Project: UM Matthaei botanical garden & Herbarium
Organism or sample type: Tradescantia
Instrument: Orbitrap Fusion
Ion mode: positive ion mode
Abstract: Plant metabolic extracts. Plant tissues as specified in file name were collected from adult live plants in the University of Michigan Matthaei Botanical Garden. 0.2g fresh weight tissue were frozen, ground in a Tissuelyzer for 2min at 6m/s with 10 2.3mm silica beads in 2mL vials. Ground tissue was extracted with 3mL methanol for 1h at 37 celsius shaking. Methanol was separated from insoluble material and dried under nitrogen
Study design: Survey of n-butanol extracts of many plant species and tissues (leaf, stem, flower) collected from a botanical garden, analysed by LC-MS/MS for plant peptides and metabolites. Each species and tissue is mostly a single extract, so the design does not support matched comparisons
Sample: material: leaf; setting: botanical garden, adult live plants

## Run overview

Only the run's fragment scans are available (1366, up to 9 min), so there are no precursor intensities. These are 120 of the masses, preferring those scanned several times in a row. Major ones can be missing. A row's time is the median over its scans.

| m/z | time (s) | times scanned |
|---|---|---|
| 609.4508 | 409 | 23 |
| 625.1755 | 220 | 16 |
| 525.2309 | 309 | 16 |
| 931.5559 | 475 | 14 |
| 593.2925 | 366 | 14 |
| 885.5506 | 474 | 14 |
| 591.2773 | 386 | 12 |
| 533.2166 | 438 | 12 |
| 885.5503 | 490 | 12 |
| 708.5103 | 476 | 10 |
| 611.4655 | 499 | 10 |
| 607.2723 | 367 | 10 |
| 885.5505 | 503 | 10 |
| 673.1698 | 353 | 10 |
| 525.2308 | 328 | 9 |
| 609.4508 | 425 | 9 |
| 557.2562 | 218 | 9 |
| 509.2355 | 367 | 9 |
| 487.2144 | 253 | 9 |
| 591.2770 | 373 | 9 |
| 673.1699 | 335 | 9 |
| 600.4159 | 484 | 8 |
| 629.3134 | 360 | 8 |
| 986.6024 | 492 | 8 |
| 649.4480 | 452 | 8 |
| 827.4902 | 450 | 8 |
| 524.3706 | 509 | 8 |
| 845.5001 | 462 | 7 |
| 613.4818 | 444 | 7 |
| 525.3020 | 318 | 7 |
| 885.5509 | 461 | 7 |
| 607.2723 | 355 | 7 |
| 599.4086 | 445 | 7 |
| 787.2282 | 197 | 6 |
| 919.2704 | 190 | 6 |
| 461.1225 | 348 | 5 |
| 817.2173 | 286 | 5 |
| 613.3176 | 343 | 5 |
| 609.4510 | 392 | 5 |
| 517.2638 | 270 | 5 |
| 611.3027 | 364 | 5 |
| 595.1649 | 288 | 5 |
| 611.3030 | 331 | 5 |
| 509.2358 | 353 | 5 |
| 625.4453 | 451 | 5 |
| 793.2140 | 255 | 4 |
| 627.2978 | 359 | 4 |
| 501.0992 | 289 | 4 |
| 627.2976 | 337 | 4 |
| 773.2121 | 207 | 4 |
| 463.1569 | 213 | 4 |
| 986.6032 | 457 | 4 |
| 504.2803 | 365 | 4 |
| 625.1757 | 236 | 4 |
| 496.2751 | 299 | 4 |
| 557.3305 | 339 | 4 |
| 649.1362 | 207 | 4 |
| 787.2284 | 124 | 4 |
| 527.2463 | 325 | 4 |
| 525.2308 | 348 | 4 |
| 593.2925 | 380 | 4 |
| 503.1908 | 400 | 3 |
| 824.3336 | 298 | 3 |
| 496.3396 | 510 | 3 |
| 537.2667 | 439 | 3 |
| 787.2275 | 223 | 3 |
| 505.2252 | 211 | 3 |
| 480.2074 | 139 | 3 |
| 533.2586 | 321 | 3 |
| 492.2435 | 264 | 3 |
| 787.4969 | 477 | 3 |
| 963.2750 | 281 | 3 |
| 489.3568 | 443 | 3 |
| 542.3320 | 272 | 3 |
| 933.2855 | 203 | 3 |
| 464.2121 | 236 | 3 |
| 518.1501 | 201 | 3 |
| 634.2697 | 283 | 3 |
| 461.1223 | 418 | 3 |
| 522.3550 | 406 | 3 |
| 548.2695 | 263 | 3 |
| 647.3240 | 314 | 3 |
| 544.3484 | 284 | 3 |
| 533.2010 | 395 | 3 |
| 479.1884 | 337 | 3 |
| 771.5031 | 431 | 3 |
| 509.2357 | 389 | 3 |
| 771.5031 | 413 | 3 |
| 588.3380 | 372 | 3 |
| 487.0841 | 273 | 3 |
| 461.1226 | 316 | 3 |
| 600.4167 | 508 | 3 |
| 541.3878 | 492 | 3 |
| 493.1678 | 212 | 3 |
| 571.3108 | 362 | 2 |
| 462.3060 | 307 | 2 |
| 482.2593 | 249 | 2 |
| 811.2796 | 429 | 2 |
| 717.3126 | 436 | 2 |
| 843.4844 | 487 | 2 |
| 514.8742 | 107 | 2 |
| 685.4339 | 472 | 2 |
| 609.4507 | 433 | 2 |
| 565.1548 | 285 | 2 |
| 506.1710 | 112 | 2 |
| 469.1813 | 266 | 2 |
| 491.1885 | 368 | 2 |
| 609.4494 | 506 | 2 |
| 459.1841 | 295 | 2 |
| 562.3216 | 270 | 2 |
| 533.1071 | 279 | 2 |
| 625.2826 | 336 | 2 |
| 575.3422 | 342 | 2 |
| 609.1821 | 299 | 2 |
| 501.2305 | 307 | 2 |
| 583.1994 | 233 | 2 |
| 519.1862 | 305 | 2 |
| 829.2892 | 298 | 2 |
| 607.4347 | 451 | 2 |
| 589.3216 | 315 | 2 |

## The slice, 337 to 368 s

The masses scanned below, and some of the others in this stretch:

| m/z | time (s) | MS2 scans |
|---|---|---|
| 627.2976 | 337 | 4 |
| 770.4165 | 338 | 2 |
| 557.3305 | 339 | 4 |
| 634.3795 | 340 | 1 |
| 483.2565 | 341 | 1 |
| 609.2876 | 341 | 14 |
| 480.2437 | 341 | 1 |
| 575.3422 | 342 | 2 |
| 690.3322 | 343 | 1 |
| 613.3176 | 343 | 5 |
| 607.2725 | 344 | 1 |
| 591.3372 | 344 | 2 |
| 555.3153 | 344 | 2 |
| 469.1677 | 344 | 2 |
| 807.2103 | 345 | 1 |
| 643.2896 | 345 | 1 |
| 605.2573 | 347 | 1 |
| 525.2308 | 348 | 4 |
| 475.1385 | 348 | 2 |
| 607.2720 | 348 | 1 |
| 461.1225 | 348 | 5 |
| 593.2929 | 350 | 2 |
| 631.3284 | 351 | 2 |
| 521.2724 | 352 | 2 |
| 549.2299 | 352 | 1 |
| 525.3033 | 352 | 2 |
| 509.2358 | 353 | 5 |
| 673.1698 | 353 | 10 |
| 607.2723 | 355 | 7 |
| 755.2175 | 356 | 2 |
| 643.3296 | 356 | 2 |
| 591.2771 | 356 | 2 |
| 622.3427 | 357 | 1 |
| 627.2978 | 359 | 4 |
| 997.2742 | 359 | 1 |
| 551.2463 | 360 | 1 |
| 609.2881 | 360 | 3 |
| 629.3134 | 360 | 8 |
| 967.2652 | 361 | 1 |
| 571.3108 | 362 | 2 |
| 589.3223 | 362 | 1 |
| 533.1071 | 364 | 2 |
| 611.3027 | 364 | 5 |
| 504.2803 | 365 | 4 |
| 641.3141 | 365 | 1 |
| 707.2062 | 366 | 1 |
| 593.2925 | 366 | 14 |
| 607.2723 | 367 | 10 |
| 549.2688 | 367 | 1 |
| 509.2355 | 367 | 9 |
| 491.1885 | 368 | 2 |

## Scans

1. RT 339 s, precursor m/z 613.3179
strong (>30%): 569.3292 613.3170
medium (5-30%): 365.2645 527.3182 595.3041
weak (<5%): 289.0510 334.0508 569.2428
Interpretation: Best formula C36H41FN4O4 as [M+H]+; not identified further.
Peaks: m/z 365.2645 C26H34F+ | m/z 569.3292 C35H42FN4O2+ | m/z 613.3170 C36H42FN4O4+ precursor

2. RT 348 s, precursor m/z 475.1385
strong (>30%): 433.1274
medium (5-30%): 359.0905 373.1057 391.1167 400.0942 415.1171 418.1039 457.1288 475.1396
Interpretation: Likely formula C27H22O8 ([M+H]+, ion C27H23O8+).

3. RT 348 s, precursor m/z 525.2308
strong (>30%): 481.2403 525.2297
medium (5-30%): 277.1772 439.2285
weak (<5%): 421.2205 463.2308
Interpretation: Likely formula C24H38O11 ([M+Na]+, ion C24H38NaO11+).

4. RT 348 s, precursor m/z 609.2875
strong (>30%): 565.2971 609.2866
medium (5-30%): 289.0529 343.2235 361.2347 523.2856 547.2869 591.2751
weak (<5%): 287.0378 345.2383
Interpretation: Likely formula C29H46O12 ([M+Na]+, ion C29H46NaO12+).

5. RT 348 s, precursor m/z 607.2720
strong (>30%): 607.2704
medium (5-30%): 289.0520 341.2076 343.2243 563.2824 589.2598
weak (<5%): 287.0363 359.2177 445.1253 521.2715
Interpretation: Likely formula C29H44O12 ([M+Na]+, ion C29H44NaO12+).

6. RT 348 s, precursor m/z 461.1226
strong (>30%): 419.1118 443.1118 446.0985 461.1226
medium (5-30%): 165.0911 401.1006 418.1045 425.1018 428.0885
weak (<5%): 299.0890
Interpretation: Likely formula C26H20O8 ([M+H]+, ion C26H21O8+).

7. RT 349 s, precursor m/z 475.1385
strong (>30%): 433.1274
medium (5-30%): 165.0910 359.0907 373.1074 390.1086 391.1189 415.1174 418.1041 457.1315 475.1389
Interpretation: Likely formula C27H22O8 ([M+H]+, ion C27H23O8+).

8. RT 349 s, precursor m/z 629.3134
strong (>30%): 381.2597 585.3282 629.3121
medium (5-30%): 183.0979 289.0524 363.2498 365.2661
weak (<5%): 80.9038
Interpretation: Tentative composition C29H50NaO13+. This scan alone may not settle the call.

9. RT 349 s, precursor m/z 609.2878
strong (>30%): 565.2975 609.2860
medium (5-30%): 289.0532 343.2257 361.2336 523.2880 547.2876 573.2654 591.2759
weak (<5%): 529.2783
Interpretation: Likely formula C29H46O12 ([M+Na]+, ion C29H46NaO12+).

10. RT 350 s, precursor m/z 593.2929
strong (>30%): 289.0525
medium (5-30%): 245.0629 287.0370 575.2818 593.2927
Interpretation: Likely formula C29H46O11 ([M+Na]+, ion C29H46NaO11+).

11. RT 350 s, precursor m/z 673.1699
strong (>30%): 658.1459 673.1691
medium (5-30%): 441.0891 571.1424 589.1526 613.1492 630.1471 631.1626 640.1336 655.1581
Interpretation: Likely formula C39H28O11 ([M+H]+, ion C39H29O11+).

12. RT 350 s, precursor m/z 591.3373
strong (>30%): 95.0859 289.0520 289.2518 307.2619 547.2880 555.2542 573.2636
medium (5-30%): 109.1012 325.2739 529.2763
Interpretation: Tentative composition C29H51O12+. This ion alone may not settle the call.

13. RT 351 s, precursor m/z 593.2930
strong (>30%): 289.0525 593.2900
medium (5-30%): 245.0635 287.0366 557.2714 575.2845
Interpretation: Likely formula C29H46O11 ([M+Na]+, ion C29H46NaO11+).

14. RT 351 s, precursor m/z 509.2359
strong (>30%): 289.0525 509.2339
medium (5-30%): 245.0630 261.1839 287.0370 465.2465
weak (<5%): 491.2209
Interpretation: Likely formula C24H38O10 ([M+Na]+, ion C24H38NaO10+).

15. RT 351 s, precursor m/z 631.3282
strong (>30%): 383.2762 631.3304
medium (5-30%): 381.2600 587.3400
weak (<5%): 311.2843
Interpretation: Tentative composition C29H52NaO13+. This ion alone may not settle the call.

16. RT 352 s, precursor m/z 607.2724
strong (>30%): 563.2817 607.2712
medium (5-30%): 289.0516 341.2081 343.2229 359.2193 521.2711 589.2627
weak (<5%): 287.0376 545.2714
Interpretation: Likely formula C29H44O12 ([M+Na]+, ion C29H44NaO12+).

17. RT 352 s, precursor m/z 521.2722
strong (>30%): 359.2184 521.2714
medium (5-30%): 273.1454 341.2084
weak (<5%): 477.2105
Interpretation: Tentative composition C26H42NaO9+.

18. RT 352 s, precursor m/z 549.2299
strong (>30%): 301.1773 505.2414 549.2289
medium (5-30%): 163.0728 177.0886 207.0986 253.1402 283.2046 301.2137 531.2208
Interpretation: Tentative composition C26H38NaO11+. Estimated probability 0.61.
Peaks: m/z 163.0728 C8H12NaO2+ | m/z 177.0886 C9H14NaO2+ | m/z 283.2046 C18H28NaO+ | m/z 301.1773 C17H26NaO3+ | m/z 301.2137 C18H30NaO2+ | m/z 505.2414 C25H38NaO9+ | m/z 531.2208 C26H36NaO10+ | m/z 549.2289 C26H38NaO11+ precursor

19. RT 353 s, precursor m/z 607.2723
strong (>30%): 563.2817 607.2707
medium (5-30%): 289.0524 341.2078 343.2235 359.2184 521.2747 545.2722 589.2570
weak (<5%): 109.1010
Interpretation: Likely formula C29H44O12 ([M+Na]+, ion C29H44NaO12+).

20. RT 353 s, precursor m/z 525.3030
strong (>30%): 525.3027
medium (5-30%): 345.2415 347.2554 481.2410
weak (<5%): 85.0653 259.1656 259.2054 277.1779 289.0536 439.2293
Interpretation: Tentative composition C26H46NaO9+. This ion alone may not settle the call. Estimated probability 0.62.
Peaks: m/z 85.0653 C5H9O+ | m/z 259.2054 C18H27O+ | m/z 277.1779 C15H26NaO3+ | m/z 289.0536 C9H14NaO9+ | m/z 345.2415 C20H34NaO3+ | m/z 347.2554 C20H36NaO3+ | m/z 481.2410 C23H38NaO9+ | m/z 525.3027 C26H46NaO9+ precursor

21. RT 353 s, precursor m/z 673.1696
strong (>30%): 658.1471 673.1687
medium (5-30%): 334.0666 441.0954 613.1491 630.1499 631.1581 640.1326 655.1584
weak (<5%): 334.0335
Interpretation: Likely formula C39H28O11 ([M+H]+, ion C39H29O11+).

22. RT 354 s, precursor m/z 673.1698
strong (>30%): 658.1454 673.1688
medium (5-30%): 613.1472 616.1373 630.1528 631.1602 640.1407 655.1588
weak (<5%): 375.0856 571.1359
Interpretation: Likely formula C39H28O11 ([M+H]+, ion C39H29O11+).

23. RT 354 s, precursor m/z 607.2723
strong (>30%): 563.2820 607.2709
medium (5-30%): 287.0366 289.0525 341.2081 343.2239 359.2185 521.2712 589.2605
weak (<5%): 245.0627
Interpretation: Likely formula C29H44O12 ([M+Na]+, ion C29H44NaO12+).

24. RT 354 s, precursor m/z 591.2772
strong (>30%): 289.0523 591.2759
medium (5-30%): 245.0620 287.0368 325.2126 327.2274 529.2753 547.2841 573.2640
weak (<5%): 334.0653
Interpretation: Tentative composition C29H44NaO11+. This ion alone may not settle the call.

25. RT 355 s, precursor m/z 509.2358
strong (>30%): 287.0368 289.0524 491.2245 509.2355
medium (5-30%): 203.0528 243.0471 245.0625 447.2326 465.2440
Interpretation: Likely formula C24H38O10 ([M+Na]+, ion C24H38NaO10+).

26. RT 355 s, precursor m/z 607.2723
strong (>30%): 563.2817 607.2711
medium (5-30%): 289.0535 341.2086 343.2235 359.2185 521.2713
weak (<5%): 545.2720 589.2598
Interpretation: Likely formula C29H44O12 ([M+Na]+, ion C29H44NaO12+).

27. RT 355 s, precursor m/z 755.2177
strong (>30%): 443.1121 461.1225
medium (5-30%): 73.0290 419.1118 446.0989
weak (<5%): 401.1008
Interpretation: Likely formula C37H38O17 ([M+H]+, ion C37H39O17+).

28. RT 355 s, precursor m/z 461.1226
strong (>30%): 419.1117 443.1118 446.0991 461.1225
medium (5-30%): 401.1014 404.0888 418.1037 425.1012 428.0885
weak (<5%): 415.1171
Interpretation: Likely formula C26H20O8 ([M+H]+, ion C26H21O8+).

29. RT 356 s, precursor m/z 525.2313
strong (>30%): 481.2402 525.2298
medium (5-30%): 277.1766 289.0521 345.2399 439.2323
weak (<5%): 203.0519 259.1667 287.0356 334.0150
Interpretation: Tentative composition C24H38NaO11+. This ion alone may not settle the call.

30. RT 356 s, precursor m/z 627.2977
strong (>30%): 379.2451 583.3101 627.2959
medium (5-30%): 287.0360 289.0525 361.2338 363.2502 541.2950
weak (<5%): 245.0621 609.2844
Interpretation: Neutral losses: CO2 to 583.3101.

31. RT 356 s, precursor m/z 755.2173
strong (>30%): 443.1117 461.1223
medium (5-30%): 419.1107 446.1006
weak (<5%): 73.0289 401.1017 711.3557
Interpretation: Likely formula C37H38O17 ([M+H]+, ion C37H39O17+).

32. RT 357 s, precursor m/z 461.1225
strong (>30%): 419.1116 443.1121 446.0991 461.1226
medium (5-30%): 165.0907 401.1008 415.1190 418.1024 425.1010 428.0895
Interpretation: Likely formula C26H20O8 ([M+H]+, ion C26H21O8+).

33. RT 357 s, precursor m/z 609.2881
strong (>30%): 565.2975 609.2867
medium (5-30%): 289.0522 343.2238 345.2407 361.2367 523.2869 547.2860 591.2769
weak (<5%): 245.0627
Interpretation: Likely formula C29H46O12 ([M+Na]+, ion C29H46NaO12+).

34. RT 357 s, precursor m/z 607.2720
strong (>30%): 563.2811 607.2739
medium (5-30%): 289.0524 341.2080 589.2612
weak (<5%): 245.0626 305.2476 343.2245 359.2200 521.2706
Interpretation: Likely formula C29H44O12 ([M+Na]+, ion C29H44NaO12+).

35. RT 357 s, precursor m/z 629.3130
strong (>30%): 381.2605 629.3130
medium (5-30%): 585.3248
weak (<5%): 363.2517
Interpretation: Tentative composition C29H50NaO13+.

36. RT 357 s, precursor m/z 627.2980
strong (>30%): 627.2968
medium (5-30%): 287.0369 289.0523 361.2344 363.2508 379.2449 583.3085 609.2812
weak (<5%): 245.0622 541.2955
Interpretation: Likely formula C29H48O13 ([M+Na]+, ion C29H48NaO13+).

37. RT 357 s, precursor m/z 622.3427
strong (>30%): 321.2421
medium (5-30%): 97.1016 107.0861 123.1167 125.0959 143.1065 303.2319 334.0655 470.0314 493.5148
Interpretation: Comes out with scan 36, and together they fit one molecule, C29H48O13, as [M+Na]+ there and [M+NH4]+ here. So this ion is probably C29H52NO13+.
Peaks: m/z 97.1016 C7H13+ | m/z 107.0861 C8H11+ | m/z 123.1167 C9H15+ | m/z 125.0959 C8H13O+ | m/z 143.1065 C8H15O2+ | m/z 303.2319 C20H31O2+ | m/z 321.2421 C20H33O3+

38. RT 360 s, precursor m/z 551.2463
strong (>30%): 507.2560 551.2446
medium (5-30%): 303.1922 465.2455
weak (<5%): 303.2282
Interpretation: Likely formula C26H40O11 ([M+Na]+, ion C26H40NaO11+).

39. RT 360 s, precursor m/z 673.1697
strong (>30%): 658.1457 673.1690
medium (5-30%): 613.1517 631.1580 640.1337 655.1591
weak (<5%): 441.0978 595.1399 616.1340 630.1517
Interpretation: Likely formula C39H28O11 ([M+H]+, ion C39H29O11+).

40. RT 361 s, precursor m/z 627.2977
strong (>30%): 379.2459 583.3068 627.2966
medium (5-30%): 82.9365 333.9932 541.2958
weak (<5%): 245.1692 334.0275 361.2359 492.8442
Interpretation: Tentative composition C29H48NaO13+. This ion alone may not settle the call. Estimated probability 0.83.
Peaks: m/z 361.2359 C20H34NaO4+ | m/z 379.2459 C20H36NaO5+ | m/z 627.2966 C29H48NaO13+ precursor

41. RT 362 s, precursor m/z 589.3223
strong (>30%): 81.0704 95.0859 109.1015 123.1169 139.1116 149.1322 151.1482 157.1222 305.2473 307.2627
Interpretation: Tentative composition C29H49O12+. This ion alone may not settle the call. Estimated probability 0.60.
Peaks: m/z 81.0704 C6H9+ | m/z 95.0859 C7H11+ | m/z 109.1015 C8H13+ | m/z 123.1169 C9H15+ | m/z 139.1116 C9H15O+ | m/z 149.1322 C11H17+ | m/z 151.1482 C11H19+ | m/z 157.1222 C9H17O2+ | m/z 305.2473 C20H33O2+

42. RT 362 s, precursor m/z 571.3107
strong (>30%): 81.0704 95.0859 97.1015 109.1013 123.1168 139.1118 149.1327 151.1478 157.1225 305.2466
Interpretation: Likely formula C29H46O11 ([M+H]+, ion C29H47O11+). Estimated probability 0.80.
Peaks: m/z 81.0704 C6H9+ | m/z 95.0859 C7H11+ | m/z 97.1015 C7H13+ | m/z 109.1013 C8H13+ | m/z 123.1168 C9H15+ | m/z 139.1118 C9H15O+ | m/z 149.1327 C11H17+ | m/z 151.1478 C11H19+ | m/z 157.1225 C9H17O2+

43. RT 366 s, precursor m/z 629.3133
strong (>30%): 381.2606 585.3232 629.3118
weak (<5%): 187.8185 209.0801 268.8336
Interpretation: Precursor ion composition C23H49F3N4O10P+; no structure assigned.
Peaks: m/z 209.0801 C5H14N4O3P+ | m/z 585.3232 C22H49F3N4O8P+ | m/z 629.3118 C23H49F3N4O10P+ precursor

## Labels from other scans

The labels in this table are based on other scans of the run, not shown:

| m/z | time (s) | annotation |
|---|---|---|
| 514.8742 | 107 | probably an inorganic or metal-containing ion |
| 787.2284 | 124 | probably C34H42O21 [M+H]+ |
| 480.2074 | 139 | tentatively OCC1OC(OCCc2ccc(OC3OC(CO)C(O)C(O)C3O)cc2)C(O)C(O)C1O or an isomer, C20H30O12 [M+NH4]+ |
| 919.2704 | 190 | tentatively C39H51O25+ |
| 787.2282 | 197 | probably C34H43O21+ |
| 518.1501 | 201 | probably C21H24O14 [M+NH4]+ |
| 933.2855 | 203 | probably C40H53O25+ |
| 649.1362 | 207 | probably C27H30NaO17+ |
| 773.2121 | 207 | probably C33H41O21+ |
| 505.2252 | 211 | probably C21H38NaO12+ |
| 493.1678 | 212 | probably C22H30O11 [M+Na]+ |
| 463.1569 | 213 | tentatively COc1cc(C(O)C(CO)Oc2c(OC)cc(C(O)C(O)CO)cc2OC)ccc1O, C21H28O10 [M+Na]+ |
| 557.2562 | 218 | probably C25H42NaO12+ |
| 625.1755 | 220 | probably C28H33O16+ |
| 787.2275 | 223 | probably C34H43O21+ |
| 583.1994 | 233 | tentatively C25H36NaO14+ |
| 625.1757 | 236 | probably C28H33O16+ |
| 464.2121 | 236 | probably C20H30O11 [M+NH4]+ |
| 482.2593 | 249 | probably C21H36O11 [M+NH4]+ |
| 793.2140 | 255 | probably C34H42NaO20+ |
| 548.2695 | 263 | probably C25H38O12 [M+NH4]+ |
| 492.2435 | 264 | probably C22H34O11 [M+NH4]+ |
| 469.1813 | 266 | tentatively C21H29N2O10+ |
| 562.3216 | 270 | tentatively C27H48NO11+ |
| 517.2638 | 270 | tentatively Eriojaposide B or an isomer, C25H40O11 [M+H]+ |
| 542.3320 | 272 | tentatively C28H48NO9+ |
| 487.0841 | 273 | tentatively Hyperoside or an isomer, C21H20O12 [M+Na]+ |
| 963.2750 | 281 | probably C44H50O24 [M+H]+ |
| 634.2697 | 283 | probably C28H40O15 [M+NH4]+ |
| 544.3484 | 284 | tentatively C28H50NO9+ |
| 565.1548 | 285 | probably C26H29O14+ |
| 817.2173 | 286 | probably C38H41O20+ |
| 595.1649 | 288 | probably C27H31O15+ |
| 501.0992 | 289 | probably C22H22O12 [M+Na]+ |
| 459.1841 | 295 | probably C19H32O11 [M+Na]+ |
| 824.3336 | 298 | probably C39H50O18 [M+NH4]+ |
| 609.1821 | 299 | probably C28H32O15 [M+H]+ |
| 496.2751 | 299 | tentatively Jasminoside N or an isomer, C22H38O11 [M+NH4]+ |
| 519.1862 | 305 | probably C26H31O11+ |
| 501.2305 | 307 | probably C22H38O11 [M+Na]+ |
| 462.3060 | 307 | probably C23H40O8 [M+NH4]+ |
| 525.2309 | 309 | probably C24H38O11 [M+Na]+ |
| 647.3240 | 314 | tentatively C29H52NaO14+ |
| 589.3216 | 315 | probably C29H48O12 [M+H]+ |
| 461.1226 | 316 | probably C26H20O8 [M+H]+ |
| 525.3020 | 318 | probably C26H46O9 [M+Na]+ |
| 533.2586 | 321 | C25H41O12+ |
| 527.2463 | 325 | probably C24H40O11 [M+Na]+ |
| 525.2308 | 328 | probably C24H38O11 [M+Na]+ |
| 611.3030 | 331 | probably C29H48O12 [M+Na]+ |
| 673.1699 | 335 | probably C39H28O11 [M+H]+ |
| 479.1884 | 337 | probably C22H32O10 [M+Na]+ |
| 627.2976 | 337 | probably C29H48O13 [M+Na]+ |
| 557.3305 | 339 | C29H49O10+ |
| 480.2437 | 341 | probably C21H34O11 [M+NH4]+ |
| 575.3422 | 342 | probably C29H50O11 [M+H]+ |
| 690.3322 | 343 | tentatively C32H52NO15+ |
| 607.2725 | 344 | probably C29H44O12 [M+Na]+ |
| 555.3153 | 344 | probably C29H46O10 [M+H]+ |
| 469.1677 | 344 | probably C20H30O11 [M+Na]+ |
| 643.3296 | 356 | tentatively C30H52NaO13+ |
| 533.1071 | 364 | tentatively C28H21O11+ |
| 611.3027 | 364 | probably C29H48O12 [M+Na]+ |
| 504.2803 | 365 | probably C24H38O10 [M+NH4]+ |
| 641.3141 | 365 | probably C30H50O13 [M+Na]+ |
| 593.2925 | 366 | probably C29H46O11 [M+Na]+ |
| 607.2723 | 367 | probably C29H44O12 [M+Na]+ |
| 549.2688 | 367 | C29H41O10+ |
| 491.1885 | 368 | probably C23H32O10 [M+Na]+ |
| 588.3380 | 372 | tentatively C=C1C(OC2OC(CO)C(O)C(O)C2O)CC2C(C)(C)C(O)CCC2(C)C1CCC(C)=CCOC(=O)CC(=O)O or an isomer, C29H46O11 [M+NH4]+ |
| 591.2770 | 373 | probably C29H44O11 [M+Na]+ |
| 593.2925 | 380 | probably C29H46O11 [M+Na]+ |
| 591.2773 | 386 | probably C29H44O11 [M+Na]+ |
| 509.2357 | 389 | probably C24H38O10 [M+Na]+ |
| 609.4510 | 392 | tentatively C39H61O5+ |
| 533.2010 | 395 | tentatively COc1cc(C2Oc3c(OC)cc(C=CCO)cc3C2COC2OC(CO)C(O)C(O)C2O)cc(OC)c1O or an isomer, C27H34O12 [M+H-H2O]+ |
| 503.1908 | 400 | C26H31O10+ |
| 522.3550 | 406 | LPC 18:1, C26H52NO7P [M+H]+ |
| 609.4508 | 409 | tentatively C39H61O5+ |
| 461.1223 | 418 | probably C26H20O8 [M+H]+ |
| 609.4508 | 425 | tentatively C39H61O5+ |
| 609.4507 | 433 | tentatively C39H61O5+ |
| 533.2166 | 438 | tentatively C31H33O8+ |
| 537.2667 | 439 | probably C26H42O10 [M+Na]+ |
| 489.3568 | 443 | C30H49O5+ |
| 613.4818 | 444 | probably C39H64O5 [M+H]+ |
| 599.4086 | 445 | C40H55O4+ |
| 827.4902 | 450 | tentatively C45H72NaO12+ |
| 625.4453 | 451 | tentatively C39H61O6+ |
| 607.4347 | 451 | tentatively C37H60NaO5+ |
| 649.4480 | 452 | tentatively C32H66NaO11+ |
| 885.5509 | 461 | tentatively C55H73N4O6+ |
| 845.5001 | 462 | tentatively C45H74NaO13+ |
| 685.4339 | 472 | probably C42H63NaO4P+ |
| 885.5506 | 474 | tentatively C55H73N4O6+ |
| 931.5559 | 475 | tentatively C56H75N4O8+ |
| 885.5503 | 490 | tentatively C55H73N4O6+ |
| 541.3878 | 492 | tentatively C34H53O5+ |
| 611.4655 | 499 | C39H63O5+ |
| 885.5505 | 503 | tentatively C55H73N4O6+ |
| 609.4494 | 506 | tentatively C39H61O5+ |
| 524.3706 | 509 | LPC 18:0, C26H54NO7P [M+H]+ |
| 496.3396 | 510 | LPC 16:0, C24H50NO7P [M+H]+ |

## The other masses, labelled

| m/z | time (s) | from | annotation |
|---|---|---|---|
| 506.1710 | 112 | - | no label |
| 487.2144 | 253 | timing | probably [M+Na]+ of the molecule that gives 482.2593 (C21H36O11) |
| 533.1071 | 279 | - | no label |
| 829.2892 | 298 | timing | probably [M+Na]+ of the molecule that gives 824.3336 (C39H50O18) |
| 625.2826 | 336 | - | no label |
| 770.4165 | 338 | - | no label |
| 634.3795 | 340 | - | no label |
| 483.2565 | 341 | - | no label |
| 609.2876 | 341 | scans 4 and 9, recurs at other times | probably C29H46O12 [M+Na]+ (perhaps background, or a peak's tail) |
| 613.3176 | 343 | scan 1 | probably C36H41FN4O4 [M+H]+ |
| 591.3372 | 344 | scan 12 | tentatively C29H51O12+ |
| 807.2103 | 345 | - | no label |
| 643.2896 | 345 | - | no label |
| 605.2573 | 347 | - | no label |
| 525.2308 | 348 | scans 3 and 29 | probably C24H38O11 [M+Na]+ |
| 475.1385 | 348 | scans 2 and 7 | probably C27H22O8 [M+H]+ |
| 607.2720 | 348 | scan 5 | probably C29H44O12 [M+Na]+ |
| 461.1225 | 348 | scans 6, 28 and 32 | probably C26H20O8 [M+H]+ |
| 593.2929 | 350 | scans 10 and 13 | probably C29H46O11 [M+Na]+ |
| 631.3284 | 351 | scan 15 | tentatively C29H52NaO13+ |
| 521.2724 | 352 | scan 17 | tentatively C26H42NaO9+ |
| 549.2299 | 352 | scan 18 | tentatively C26H38NaO11+ |
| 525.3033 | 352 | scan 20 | tentatively C26H46NaO9+ |
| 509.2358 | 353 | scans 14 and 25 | probably C24H38O10 [M+Na]+ |
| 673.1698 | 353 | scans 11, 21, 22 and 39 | probably C39H28O11 [M+H]+ |
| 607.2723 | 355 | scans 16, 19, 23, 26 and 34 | probably C29H44O12 [M+Na]+ |
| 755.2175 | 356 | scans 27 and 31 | probably C37H38O17 [M+H]+ |
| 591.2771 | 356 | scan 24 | tentatively C29H44NaO11+ |
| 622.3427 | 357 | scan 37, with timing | probably [M+NH4]+ of the molecule that gives 627.2978 (C29H48O13) |
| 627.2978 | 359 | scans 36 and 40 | probably C29H48O13 [M+Na]+ |
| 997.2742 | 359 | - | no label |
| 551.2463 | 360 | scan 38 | probably C26H40O11 [M+Na]+ |
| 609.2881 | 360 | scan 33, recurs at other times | probably C29H46O12 [M+Na]+ (perhaps background, or a peak's tail) |
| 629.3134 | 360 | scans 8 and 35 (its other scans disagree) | tentatively C29H50NaO13+ |
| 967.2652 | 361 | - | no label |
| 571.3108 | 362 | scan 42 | probably C29H46O11 [M+H]+ |
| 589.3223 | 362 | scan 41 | tentatively C29H49O12+ |
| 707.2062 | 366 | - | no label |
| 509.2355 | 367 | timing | probably [M+Na]+ of the molecule that gives 504.2803 (C24H38O10) |
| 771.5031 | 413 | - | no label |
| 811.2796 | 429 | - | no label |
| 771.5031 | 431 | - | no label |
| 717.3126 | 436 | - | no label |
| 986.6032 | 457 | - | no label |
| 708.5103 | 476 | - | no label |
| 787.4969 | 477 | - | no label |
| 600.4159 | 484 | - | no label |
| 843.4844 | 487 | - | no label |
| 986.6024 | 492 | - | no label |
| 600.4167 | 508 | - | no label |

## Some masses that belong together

- At 249 s, 2 masses probably come from one molecule, C21H36O11: 482.2593 [M+NH4]+ and 487.2144 [M+Na]+.
- At 298 s, 2 masses probably come from one molecule, C39H50O18: 824.3336 [M+NH4]+ and 829.2892 [M+Na]+.
- At 359 s, 2 masses probably come from one molecule, C29H48O13: 627.2978 [M+Na]+ and 622.3427 [M+NH4]+.
- At 365 s, 2 masses probably come from one molecule, C24H38O10: 504.2803 [M+NH4]+ and 509.2355 [M+Na]+.